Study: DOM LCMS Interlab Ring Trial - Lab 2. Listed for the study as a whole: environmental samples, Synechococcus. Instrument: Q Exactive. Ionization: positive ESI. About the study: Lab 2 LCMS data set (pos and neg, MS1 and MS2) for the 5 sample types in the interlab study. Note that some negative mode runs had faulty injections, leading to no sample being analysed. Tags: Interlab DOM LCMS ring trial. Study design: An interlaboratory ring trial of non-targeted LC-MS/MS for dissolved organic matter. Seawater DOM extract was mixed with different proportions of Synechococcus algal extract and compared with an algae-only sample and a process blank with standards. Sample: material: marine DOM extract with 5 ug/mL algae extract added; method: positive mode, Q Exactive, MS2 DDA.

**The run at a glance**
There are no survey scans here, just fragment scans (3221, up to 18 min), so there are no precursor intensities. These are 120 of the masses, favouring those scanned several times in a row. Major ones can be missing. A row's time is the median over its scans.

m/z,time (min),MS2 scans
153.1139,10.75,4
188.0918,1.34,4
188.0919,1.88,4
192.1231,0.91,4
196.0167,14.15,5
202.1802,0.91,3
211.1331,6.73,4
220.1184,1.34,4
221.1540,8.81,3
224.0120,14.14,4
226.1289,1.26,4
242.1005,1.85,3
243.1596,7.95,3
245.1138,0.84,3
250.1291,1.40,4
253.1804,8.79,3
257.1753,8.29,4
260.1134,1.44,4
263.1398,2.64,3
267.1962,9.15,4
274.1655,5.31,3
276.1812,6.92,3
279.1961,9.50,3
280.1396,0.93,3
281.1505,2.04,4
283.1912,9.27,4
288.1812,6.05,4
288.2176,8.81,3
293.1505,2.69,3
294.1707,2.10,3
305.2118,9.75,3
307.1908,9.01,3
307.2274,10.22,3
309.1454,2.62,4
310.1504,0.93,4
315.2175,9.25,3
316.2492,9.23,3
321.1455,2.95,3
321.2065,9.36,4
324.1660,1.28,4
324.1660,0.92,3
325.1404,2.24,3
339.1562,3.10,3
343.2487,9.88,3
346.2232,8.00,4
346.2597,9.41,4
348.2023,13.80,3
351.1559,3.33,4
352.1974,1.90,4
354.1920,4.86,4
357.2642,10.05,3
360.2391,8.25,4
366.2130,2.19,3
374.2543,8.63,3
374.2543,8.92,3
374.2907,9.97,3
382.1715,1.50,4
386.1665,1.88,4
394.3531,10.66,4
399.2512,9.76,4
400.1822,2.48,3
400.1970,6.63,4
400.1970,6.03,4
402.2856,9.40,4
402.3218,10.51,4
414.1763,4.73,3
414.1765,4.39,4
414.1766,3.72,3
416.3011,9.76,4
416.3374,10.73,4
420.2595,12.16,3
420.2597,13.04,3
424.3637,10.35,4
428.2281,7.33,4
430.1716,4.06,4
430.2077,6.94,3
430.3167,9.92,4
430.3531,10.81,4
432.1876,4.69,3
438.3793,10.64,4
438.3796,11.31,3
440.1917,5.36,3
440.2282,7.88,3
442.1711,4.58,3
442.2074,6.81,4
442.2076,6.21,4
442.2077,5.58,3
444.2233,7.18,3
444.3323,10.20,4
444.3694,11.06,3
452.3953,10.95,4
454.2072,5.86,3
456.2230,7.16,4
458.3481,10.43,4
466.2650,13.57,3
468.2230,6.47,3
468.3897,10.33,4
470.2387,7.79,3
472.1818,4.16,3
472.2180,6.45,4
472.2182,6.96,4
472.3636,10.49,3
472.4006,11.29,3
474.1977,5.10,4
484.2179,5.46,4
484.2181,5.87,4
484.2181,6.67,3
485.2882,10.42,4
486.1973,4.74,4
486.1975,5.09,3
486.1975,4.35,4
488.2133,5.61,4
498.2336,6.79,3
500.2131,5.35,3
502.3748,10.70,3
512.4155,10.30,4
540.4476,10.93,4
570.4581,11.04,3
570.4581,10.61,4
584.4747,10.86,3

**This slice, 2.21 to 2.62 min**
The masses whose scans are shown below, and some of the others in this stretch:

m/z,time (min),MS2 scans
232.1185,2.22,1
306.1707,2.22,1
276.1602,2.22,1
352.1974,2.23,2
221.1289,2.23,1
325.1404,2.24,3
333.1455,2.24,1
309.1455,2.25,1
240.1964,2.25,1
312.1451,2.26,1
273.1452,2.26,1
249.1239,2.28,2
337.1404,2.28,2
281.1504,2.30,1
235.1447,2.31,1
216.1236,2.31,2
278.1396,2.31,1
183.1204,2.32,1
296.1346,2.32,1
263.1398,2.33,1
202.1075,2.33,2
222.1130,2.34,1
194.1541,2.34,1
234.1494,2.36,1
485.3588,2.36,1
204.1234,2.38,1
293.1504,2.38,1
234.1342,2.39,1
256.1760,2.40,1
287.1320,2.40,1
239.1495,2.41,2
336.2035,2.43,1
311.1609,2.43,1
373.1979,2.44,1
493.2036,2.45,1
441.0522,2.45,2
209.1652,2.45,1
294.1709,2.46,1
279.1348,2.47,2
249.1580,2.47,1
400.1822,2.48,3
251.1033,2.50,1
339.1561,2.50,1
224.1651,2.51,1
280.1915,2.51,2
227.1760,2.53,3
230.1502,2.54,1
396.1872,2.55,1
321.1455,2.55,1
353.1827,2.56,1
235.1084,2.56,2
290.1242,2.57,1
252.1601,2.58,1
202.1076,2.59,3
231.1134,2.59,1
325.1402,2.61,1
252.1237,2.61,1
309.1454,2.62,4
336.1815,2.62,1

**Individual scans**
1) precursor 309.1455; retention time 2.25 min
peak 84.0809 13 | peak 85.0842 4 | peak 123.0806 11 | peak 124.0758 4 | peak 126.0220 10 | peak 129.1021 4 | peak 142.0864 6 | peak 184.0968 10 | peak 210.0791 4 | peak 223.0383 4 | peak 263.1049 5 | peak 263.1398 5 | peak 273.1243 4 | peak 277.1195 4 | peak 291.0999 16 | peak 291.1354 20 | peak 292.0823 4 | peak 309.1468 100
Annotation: Tentative composition C15H21N2O5+.
Peak assignments: 84.0809: C5H10N+; 124.0758: C7H10NO+ (C8H11NO4 lost); 129.1021: C6H13N2O+ (C9H8O4 lost); 142.0864: C7H12NO2+ (C8H9NO3 lost); 184.0968: C9H14NO3+ (C6H7NO2 lost); 210.0791: C13H10N2O+•; 263.1398: C14H19N2O3+ (CH2O2 lost); 273.1243: C15H17N2O3+ (2 H2O lost); 277.1195: C14H17N2O4+ (CH4O lost); 291.1354: C15H19N2O4+ (H2O lost); 309.1468: precursor

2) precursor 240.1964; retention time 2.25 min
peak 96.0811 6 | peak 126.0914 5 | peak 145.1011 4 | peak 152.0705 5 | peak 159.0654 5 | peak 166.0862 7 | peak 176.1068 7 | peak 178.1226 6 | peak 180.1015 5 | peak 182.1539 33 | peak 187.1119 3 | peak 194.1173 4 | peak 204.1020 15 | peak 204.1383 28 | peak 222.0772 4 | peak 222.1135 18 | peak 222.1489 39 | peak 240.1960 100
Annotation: Likely formula C14H25NO2 ([M+H]+, ion C14H26NO2+).

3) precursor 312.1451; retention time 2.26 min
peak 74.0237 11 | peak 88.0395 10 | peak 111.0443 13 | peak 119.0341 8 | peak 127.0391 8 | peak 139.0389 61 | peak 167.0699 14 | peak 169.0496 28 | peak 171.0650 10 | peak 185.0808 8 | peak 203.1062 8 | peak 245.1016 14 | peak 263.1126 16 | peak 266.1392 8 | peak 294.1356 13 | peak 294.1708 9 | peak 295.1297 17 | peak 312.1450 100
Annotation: Likely formula C15H21NO6 ([M+H]+, ion C15H22NO6+).
Peak assignments: 74.0237: C2H4NO2+; 88.0395: C3H6NO2+; 111.0443: C6H7O2+; 119.0341: C4H7O4+ (C11H15NO2 lost); 127.0391: C6H7O3+ (C9H15NO3 lost); 139.0389: C7H7O3+ (C8H15NO3 lost); 167.0699: C9H11O3+ (C6H11NO3 lost); 169.0496: C8H9O4+ (C7H13NO2 lost); 171.0650: C8H11O4+ (C7H11NO2 lost); 185.0808: C9H13O4+ (C6H9NO2 lost); 203.1062: C13H15O2+ (C2H7NO4 lost); 245.1016: C11H17O6+ (C4H5N lost); 266.1392: C14H20NO4+ (CH2O2 lost); 312.1450: precursor

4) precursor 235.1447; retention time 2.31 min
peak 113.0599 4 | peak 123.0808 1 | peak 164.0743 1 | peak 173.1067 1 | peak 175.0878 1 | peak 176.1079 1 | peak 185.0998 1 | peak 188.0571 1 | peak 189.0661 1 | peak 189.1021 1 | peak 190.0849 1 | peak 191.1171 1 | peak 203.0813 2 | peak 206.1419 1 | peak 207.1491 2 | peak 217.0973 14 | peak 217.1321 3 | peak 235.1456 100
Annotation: Tentative composition C13H19N2O2+. Another ion of the same compound would help confirm this.

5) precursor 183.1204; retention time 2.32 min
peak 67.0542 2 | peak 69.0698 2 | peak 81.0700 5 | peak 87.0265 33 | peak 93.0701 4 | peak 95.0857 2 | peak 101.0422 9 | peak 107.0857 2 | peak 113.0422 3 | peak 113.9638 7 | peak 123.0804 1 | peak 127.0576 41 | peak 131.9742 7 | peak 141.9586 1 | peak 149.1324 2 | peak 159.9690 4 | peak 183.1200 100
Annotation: Tentative composition C11H19S+.
Peak assignments: 81.0700: C6H9+ (C5H10S lost); 87.0265: C4H7S+ (C7H12 lost); 93.0701: C7H9+ (C4H10S lost); 95.0857: C7H11+ (C4H8S lost); 101.0422: C5H9S+ (C6H10 lost); 107.0857: C8H11+ (C3H8S lost); 113.0422: C6H9S+ (C5H10 lost); 127.0576: C7H11S+ (C4H8 lost); 149.1324: C11H17+ (H2S lost); 183.1200: precursor

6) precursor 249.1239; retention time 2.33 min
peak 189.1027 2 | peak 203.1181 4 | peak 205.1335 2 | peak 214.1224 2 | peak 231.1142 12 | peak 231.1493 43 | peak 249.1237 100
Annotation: The ion is C13H17N2O3+.

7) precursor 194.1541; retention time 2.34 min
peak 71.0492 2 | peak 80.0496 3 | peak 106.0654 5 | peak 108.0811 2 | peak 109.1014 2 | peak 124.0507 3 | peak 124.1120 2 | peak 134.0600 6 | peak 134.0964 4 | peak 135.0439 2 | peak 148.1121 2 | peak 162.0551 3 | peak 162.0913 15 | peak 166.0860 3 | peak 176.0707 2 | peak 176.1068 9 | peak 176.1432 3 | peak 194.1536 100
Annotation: Likely formula C12H19NO ([M+H]+, ion C12H20NO+).

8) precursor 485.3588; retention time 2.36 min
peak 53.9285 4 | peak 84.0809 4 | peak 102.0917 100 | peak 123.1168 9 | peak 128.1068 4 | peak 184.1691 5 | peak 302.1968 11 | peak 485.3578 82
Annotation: [M+H]+ of C26H48N2O6, probably CC1(C)CC(OC(=O)CCC(=O)OC2CC(C)(C)N(CCO)C(C)(C)C2)CC(C)(C)N1CCO. Class: Piperidines.
Ranked candidates for C26H48N2O6 [M+H]+: CC1(C)CC(OC(=O)CCC(=O)OC2CC(C)(C)N(CCO)C(C)(C)C2)CC(C)(C)N1CCO: 0.72; CCON1C(C)(C)CC(OC(=O)CCC(=O)OC2CC(C)(C)N(OCC)C(C)(C)C2)CC1(C)C: 0.04; other: 0.24
Peak assignments: 102.0917: C5H12NO+; 123.1168: C9H15+; 184.1691: C11H22NO+ (*C1CC(C)(C)N(CCO)C(C)(C)C1); 302.1968: C15H28NO5+ (*OC(=O)CCC(=O)OC1CC(C)(C)N(CCO)C(C)(C)C1); 485.3578: precursor

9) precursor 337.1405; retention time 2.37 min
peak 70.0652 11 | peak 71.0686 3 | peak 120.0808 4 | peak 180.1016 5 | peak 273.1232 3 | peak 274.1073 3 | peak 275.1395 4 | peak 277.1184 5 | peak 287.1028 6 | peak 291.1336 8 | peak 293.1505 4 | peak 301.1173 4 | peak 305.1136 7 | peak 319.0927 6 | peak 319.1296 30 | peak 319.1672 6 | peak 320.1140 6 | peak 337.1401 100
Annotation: Likely formula C16H20N2O6 ([M+H]+, ion C16H21N2O6+).
Peak assignments: 70.0652: C4H8N+; 120.0808: C8H10N+; 180.1016: C10H14NO2+ (C6H7NO4 lost); 273.1232: C15H17N2O3+ (CH2O2 + H2O lost); 274.1073: C15H16NO4+ (CH5NO2 lost); 275.1395: C15H19N2O3+ (CH2O3 lost); 277.1184: C14H17N2O4+ (C2H4O2 lost); 287.1028: C15H15N2O4+; 291.1336: C15H19N2O4+ (CH2O2 lost); 293.1505: C15H21N2O4+ (CO2 lost); 305.1136: C15H17N2O5+ (CH4O lost); 319.1296: C16H19N2O5+ (H2O lost); 320.1140: C16H18NO6+ (NH3 lost); 337.1401: precursor

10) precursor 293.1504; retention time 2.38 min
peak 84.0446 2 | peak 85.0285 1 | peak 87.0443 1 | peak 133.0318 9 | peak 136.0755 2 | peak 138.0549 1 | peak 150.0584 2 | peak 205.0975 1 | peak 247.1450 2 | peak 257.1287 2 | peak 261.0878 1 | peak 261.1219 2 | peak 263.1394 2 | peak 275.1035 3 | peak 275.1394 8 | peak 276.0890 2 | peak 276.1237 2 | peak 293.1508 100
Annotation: Tentative composition C15H21N2O4+.
Peak assignments: 84.0446: C4H6NO+; 85.0285: C4H5O2+; 87.0443: C4H7O2+; 136.0755: C8H10NO+ (C7H11NO3 lost); 138.0549: C7H8NO2+ (C8H13NO2 lost); 205.0975: C11H13N2O2+ (C4H8O2 lost); 247.1450: C14H19N2O2+ (CH2O2 lost); 257.1287: C15H17N2O2+ (2 H2O lost); 263.1394: C14H19N2O3+ (CH2O lost); 275.1394: C15H19N2O3+ (H2O lost); 276.1237: C15H18NO4+ (NH3 lost); 293.1508: precursor

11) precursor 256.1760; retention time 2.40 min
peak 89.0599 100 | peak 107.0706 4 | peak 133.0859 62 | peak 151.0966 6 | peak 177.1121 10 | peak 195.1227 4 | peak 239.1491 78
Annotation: pentaethylene glycol, OCCOCCOCCOCCOCCO; C10H22O6, [M+NH4]+. No standard was run. Class: Organooxygen compounds.
Ranked candidates for C10H22O6 [M+NH4]+: pentaethylene glycol, OCCOCCOCCOCCOCCO: 0.91; other: 0.09
Peak assignments: 89.0599: C4H9O2+ (*CCOCCO); 133.0859: C6H13O3+ (*CCOCCOCCO); 151.0966: C6H15O4+ (*OCCOCCOCCO); 177.1121: C8H17O4+ (*CCOCCOCCOCCO); 195.1227: C8H19O5+ (*OCCOCCOCCOCCO); 239.1491: C10H23O6+ (NH3 lost)

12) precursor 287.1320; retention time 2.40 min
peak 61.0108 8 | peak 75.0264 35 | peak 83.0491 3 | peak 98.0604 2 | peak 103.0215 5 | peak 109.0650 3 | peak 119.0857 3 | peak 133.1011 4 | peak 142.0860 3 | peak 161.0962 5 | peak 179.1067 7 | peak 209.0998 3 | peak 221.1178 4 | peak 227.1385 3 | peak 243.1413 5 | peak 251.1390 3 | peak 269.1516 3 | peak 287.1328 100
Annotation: Mass differences fit CO2 to 243.1413. By mass alone: 133.1011 C10H13+, 119.0857 C9H11+, 109.0650 C7H9O+, 98.0604 C5H8NO+, 83.0491 C5H7O+. Formula candidates: C14H23O4S+ 0.44. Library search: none.

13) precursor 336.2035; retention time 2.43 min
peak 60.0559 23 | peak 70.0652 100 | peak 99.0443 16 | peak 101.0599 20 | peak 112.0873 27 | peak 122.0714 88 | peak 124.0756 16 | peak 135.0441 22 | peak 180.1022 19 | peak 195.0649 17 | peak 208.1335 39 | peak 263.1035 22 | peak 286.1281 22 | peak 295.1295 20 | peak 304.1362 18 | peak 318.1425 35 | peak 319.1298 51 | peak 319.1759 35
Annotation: Likely formula C16H25N5O3 ([M+H]+, ion C16H26N5O3+). Class: Carboxylic acids and derivatives. This scan alone may not settle the call.
Peak assignments: 70.0652: C4H8N+; 99.0443: C5H7O2+; 101.0599: C5H9O2+; 112.0873: C5H10N3+; 122.0714: C6H8N3+; 135.0441: C8H7O2+; 180.1022: C10H14NO2+ (C6H12N4O lost); 195.0649: C8H9N3O3+•; 208.1335: C12H18NO2+ (C4H8N4O lost); 319.1759: C16H23N4O3+ (NH3 lost)

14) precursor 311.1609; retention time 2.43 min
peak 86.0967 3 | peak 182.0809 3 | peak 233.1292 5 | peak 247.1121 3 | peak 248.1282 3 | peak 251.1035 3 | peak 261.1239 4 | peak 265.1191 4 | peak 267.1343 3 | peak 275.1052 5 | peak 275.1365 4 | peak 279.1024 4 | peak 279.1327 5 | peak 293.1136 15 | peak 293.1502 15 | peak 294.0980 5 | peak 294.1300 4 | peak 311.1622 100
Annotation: Tentative composition C15H23N2O5+.
Peak assignments: 86.0967: C5H12N+; 182.0809: C9H12NO3+ (C6H11NO2 lost); 233.1292: C13H17N2O2+ (C2H6O3 lost); 248.1282: C14H18NO3+ (CH5NO2 lost); 251.1035: C12H15N2O4+ (C3H8O lost); 261.1239: C14H17N2O3+; 265.1191: C13H17N2O4+ (C2H6O lost); 267.1343: C13H19N2O4+ (C2H4O lost); 293.1502: C15H21N2O4+ (H2O lost); 311.1622: precursor

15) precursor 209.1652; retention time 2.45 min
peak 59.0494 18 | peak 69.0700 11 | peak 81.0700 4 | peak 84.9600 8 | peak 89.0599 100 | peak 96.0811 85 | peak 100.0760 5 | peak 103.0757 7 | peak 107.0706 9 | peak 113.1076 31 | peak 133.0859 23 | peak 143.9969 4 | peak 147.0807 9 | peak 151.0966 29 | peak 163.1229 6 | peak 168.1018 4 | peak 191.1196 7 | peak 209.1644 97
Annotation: The ion is C12H21N2O+. Another ion of the same compound would help confirm this.

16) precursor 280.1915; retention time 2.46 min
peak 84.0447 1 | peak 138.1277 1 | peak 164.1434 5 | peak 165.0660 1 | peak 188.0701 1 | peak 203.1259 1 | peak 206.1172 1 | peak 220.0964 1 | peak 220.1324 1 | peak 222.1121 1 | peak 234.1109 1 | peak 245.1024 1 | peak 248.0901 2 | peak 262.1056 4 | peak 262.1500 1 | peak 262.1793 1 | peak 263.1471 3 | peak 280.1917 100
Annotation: Tentative composition C16H26NO3+.

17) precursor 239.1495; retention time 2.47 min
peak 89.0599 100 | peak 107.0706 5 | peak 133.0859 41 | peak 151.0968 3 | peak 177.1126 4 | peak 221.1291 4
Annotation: Appears at about the same time as scan 11, and together they fit one molecule, C10H22O6, as [M+NH4]+ there and [M+H]+ here. [M+H]+ of C10H22O6, probably pentaethylene glycol, OCCOCCOCCOCCOCCO. Class: Organooxygen compounds.
Ranked candidates for C10H22O6 [M+H]+: pentaethylene glycol, OCCOCCOCCOCCOCCO: 0.84; other: 0.16
Peak assignments: 89.0599: C4H9O2+ (*CCOCCO); 107.0706: C4H11O3+ (*OCCOCCO); 133.0859: C6H13O3+ (*CCOCCOCCO)

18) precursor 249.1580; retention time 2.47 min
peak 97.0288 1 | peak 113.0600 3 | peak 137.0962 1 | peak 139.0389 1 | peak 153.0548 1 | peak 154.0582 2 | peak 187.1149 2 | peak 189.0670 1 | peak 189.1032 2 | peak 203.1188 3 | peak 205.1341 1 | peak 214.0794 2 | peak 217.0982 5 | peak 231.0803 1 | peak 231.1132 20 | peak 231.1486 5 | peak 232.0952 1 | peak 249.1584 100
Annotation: The ion is C12H22N2NaO2+. Another ion of the same compound would help confirm this.

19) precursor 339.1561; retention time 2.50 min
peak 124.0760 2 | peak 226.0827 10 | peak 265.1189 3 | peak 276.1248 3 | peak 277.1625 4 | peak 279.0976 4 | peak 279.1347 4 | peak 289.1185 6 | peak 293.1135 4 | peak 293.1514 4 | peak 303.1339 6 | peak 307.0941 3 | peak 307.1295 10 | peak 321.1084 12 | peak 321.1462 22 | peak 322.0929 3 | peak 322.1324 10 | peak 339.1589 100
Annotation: Mass differences fit H2O to 321.1462, CH4O to 307.1295, 2 H2O to 303.1339, C2H6O to 293.1135. By mass alone: 124.0760 C7H10NO+. Formula: undetermined. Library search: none.

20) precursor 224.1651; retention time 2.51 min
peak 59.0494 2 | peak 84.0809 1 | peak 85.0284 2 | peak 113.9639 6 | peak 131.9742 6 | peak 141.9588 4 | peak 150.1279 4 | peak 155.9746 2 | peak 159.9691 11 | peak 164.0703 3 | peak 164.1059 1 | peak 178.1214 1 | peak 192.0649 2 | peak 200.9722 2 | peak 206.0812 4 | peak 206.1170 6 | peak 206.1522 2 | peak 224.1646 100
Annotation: Tentative composition C13H22NO2+. This spectrum alone may not be enough to confirm it.

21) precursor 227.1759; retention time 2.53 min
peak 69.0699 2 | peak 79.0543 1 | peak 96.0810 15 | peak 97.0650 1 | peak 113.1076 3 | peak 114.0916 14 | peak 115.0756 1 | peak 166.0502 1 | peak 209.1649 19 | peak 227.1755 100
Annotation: The ion is C12H23N2O2+.
Peak assignments: 69.0699: C5H9+ (C7H14N2O2 lost); 79.0543: C6H7+ (C6H16N2O2 lost); 96.0810: C6H10N+ (C6H13NO2 lost); 97.0650: C6H9O+ (C6H14N2O lost); 113.1076: C6H13N2+ (C6H10O2 lost); 114.0916: C6H12NO+ (C6H11NO lost); 115.0756: C6H11O2+ (C6H12N2 lost); 209.1649: C12H21N2O+ (H2O lost); 227.1755: precursor

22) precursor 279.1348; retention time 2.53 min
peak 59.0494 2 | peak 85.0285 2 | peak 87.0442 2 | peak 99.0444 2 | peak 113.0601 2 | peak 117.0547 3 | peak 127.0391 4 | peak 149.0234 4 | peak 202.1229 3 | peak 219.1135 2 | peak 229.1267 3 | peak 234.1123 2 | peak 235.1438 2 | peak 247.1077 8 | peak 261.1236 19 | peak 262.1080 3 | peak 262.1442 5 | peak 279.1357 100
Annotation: Tentative composition C14H19N2O4+. This scan alone may not settle the call.
Peak assignments: 59.0494: C3H7O+; 85.0285: C4H5O2+ (C10H14N2O2 lost); 87.0442: C4H7O2+ (C10H12N2O2 lost); 99.0444: C5H7O2+ (C9H12N2O2 lost); 113.0601: C6H9O2+ (C8H10N2O2 lost); 117.0547: C5H9O3+ (C9H10N2O lost); 127.0391: C6H7O3+ (C8H12N2O lost); 149.0234: C8H5O3+ (C6H14N2O lost); 202.1229: C13H16NO+ (CH3NO3 lost); 219.1135: C12H15N2O2+ (C2H4O2 lost); 234.1123: C13H16NO3+ (CH3NO lost); 235.1438: C13H19N2O2+ (CO2 lost); 247.1077: C13H15N2O3+ (CH4O lost); 261.1236: C14H17N2O3+ (H2O lost); 262.1080: C14H16NO4+ (NH3 lost); 279.1357: precursor

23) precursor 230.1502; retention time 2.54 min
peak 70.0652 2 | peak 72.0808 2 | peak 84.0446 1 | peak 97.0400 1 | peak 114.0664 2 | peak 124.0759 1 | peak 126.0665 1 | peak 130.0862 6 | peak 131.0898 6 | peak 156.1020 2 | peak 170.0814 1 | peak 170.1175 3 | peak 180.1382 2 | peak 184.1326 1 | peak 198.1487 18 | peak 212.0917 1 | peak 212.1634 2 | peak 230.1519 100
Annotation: By mass alone: 170.1175 C9H16NO2+, 170.0814 C8H12NO3+, 156.1020 C8H14NO2+, 130.0862 C6H12NO2+, 126.0665 C5H8N3O+, 124.0759 C7H10NO+, 114.0664 C4H8N3O+, 84.0446 C4H6NO+, 72.0808 C4H10N+, 70.0652 C4H8N+. Formula: undetermined. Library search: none.

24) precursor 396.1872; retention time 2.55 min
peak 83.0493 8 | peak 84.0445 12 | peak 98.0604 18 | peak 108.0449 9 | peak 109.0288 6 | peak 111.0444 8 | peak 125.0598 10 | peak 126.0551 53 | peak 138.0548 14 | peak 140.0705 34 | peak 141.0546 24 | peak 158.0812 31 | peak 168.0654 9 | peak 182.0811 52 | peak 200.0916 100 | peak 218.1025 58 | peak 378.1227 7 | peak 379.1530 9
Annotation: Likely formula C16H29NO10 ([M+H]+, ion C16H30NO10+). Class: Organooxygen compounds.
Peak assignments: 83.0493: C5H7O+; 84.0445: C4H6NO+; 98.0604: C5H8NO+; 108.0449: C6H6NO+; 109.0288: C6H5O2+; 111.0444: C6H7O2+; 125.0598: C7H9O2+; 126.0551: C6H8NO2+; 138.0548: C7H8NO2+; 140.0705: C7H10NO2+; 141.0546: C7H9O3+; 158.0812: C7H12NO3+; 168.0654: C8H10NO3+; 182.0811: C9H12NO3+; 200.0916: C9H14NO4+ (C7H16O6 lost); 218.1025: C9H16NO5+ (C7H14O5 lost)

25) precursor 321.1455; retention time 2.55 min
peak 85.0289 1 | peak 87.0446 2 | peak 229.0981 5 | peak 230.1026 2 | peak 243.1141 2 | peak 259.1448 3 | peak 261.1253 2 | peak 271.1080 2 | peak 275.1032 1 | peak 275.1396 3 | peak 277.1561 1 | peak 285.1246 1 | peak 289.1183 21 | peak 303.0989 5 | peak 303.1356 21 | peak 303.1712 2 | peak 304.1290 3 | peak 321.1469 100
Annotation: Mass differences fit H2O to 303.1356, CH4O to 289.1183, CH2O2 to 275.1396, C2H4O2 to 261.1253. Formula candidates: C16H21N2O5+ 0.86. If right, neutral C16H20N2O5, [M+H]+. If C16H21N2O5+: assigned product ions: 303.1356 C16H19N2O4+, 289.1183 C15H17N2O4+, 285.1246 C16H17N2O3+, 277.1561 C15H21N2O3+, 275.1396 C15H19N2O3+, 275.1032 C14H15N2O4+, 271.1080 C15H15N2O3+, 259.1448 C15H19N2O2+, 243.1141 C14H15N2O2+, 229.0981 C13H13N2O2+, 87.0446 C4H7O2+, 85.0289 C4H5O2+. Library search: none.

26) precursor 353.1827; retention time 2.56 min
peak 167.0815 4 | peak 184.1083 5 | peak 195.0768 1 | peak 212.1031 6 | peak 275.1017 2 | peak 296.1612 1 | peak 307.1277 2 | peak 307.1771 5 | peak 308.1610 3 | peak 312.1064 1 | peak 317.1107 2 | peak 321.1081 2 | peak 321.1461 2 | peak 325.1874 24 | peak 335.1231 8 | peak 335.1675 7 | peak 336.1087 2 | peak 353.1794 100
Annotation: Mass differences fit CO to 325.1874, CH3NO to 308.1610, CH2O2 to 307.1771. By mass alone: 167.0815 C8H11N2O2+. Formula: undetermined. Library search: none.

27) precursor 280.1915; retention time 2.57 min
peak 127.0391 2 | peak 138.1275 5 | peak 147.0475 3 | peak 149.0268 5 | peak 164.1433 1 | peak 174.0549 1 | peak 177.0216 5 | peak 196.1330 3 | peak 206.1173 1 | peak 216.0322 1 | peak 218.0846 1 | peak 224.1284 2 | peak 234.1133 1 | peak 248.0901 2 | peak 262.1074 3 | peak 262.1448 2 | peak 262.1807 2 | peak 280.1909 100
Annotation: Mass differences fit H2O to 262.1807, C4H8 to 224.1284. By mass alone: 164.1433 C11H18N+, 138.1275 C9H16N+, 127.0391 C6H7O3+. Formula: undetermined. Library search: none.

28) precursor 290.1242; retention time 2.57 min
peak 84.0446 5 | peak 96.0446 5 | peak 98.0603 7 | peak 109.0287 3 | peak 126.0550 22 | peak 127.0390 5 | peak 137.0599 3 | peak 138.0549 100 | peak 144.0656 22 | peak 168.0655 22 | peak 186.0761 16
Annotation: The ion is C12H20NO7+. Class: Organooxygen compounds.
Peak assignments: 84.0446: C4H6NO+; 96.0446: C5H6NO+ (C7H14O6 lost); 98.0603: C5H8NO+ (C7H12O6 lost); 126.0550: C6H8NO2+ (C6H12O5 lost); 127.0390: C6H7O3+ (C6H13NO4 lost); 138.0549: C7H8NO2+ (C5H12O5 lost); 144.0656: C6H10NO3+ (C6H10O4 lost); 168.0655: C8H10NO3+ (C4H10O4 lost); 186.0761: C8H12NO4+ (C4H8O3 lost)

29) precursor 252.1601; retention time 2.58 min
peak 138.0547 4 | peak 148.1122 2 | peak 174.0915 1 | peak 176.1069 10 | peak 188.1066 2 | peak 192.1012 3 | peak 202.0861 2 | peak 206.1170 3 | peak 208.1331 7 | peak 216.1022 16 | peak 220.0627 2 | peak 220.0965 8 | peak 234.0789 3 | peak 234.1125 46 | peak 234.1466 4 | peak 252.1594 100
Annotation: Tentative composition C14H22NO3+. Another ion of the same compound would help confirm this.

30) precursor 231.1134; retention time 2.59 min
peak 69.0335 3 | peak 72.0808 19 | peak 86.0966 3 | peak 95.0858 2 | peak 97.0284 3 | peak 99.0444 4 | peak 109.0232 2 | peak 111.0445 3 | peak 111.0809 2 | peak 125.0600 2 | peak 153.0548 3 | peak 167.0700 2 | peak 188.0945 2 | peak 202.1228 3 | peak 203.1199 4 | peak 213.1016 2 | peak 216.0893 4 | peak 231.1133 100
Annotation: The ion is C13H15N2O2+.
Peak assignments: 69.0335: C4H5O+ (C9H10N2O lost); 72.0808: C4H10N+ (C9H5NO2 lost); 95.0858: C7H11+ (C6H4N2O2 lost); 97.0284: C5H5O2+ (C8H10N2 lost); 99.0444: C5H7O2+ (C8H8N2 lost); 111.0445: C6H7O2+ (C7H8N2 lost); 111.0809: C7H11O+ (C6H4N2O lost); 125.0600: C7H9O2+ (C6H6N2 lost); 188.0945: C11H12N2O+•; 213.1016: C13H13N2O+ (H2O lost); 216.0893: C12H12N2O2+•; 231.1133: precursor

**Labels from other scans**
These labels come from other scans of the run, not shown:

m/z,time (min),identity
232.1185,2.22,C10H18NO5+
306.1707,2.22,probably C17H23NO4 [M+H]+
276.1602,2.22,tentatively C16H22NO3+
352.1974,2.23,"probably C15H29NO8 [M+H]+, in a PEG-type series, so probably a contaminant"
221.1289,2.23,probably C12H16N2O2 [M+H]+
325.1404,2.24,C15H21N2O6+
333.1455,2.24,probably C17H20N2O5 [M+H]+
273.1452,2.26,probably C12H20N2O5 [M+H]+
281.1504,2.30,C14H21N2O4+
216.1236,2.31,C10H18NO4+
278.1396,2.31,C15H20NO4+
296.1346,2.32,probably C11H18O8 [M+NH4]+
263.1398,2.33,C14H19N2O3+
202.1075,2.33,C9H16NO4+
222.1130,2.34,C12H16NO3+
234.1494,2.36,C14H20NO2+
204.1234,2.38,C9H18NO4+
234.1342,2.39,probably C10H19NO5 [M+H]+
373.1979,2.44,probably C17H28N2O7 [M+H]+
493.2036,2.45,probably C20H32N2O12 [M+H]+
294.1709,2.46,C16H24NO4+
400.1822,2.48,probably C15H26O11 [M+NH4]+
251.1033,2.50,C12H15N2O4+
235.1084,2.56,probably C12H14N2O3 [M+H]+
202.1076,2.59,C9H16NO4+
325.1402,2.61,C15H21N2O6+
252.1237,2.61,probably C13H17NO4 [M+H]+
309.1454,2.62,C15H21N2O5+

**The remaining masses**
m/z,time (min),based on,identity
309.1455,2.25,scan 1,tentatively C15H21N2O5+
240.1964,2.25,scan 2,probably C14H25NO2 [M+H]+
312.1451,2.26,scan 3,probably C15H21NO6 [M+H]+
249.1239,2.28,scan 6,probably C13H17N2O3+
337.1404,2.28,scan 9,probably C16H20N2O6 [M+H]+
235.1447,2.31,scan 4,tentatively C13H19N2O2+
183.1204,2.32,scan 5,tentatively C11H19S+
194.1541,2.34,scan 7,probably C12H19NO [M+H]+
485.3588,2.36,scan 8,"likely CC1(C)CC(OC(=O)CCC(=O)OC2CC(C)(C)N(CCO)C(C)(C)C2)CC(C)(C)N1CCO, C26H48N2O6 [M+H]+, usually a lab contaminant"
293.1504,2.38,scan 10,tentatively C15H21N2O4+
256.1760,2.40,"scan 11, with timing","probably [M+NH4]+ of the molecule that gives 239.1495 (likely pentaethylene glycol), usually a lab contaminant"
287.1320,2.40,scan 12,unlabelled
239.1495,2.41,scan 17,"likely pentaethylene glycol, C10H22O6 [M+H]+, usually a lab contaminant"
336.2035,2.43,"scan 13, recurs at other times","probably C16H25N5O3 [M+H]+ (perhaps background, or a peak's tail)"
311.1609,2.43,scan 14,tentatively C15H23N2O5+
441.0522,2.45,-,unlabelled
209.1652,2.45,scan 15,probably C12H21N2O+
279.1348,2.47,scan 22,tentatively C14H19N2O4+
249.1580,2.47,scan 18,probably C12H22N2NaO2+
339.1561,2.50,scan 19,unlabelled
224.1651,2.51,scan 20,tentatively C13H22NO2+
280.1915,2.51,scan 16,tentatively C16H26NO3+
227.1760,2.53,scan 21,C12H23N2O2+
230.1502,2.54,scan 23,unlabelled
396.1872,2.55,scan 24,probably C16H29NO10 [M+H]+
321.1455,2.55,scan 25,unlabelled
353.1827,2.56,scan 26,unlabelled
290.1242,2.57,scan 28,C12H20NO7+
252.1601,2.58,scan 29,tentatively C14H22NO3+
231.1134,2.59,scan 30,C13H15N2O2+
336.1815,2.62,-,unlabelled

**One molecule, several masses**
- At 2.41 min, 2 masses probably come from one molecule, likely pentaethylene glycol (C10H22O6), usually a lab contaminant: 239.1495 [M+H]+ and 256.1760 [M+NH4]+.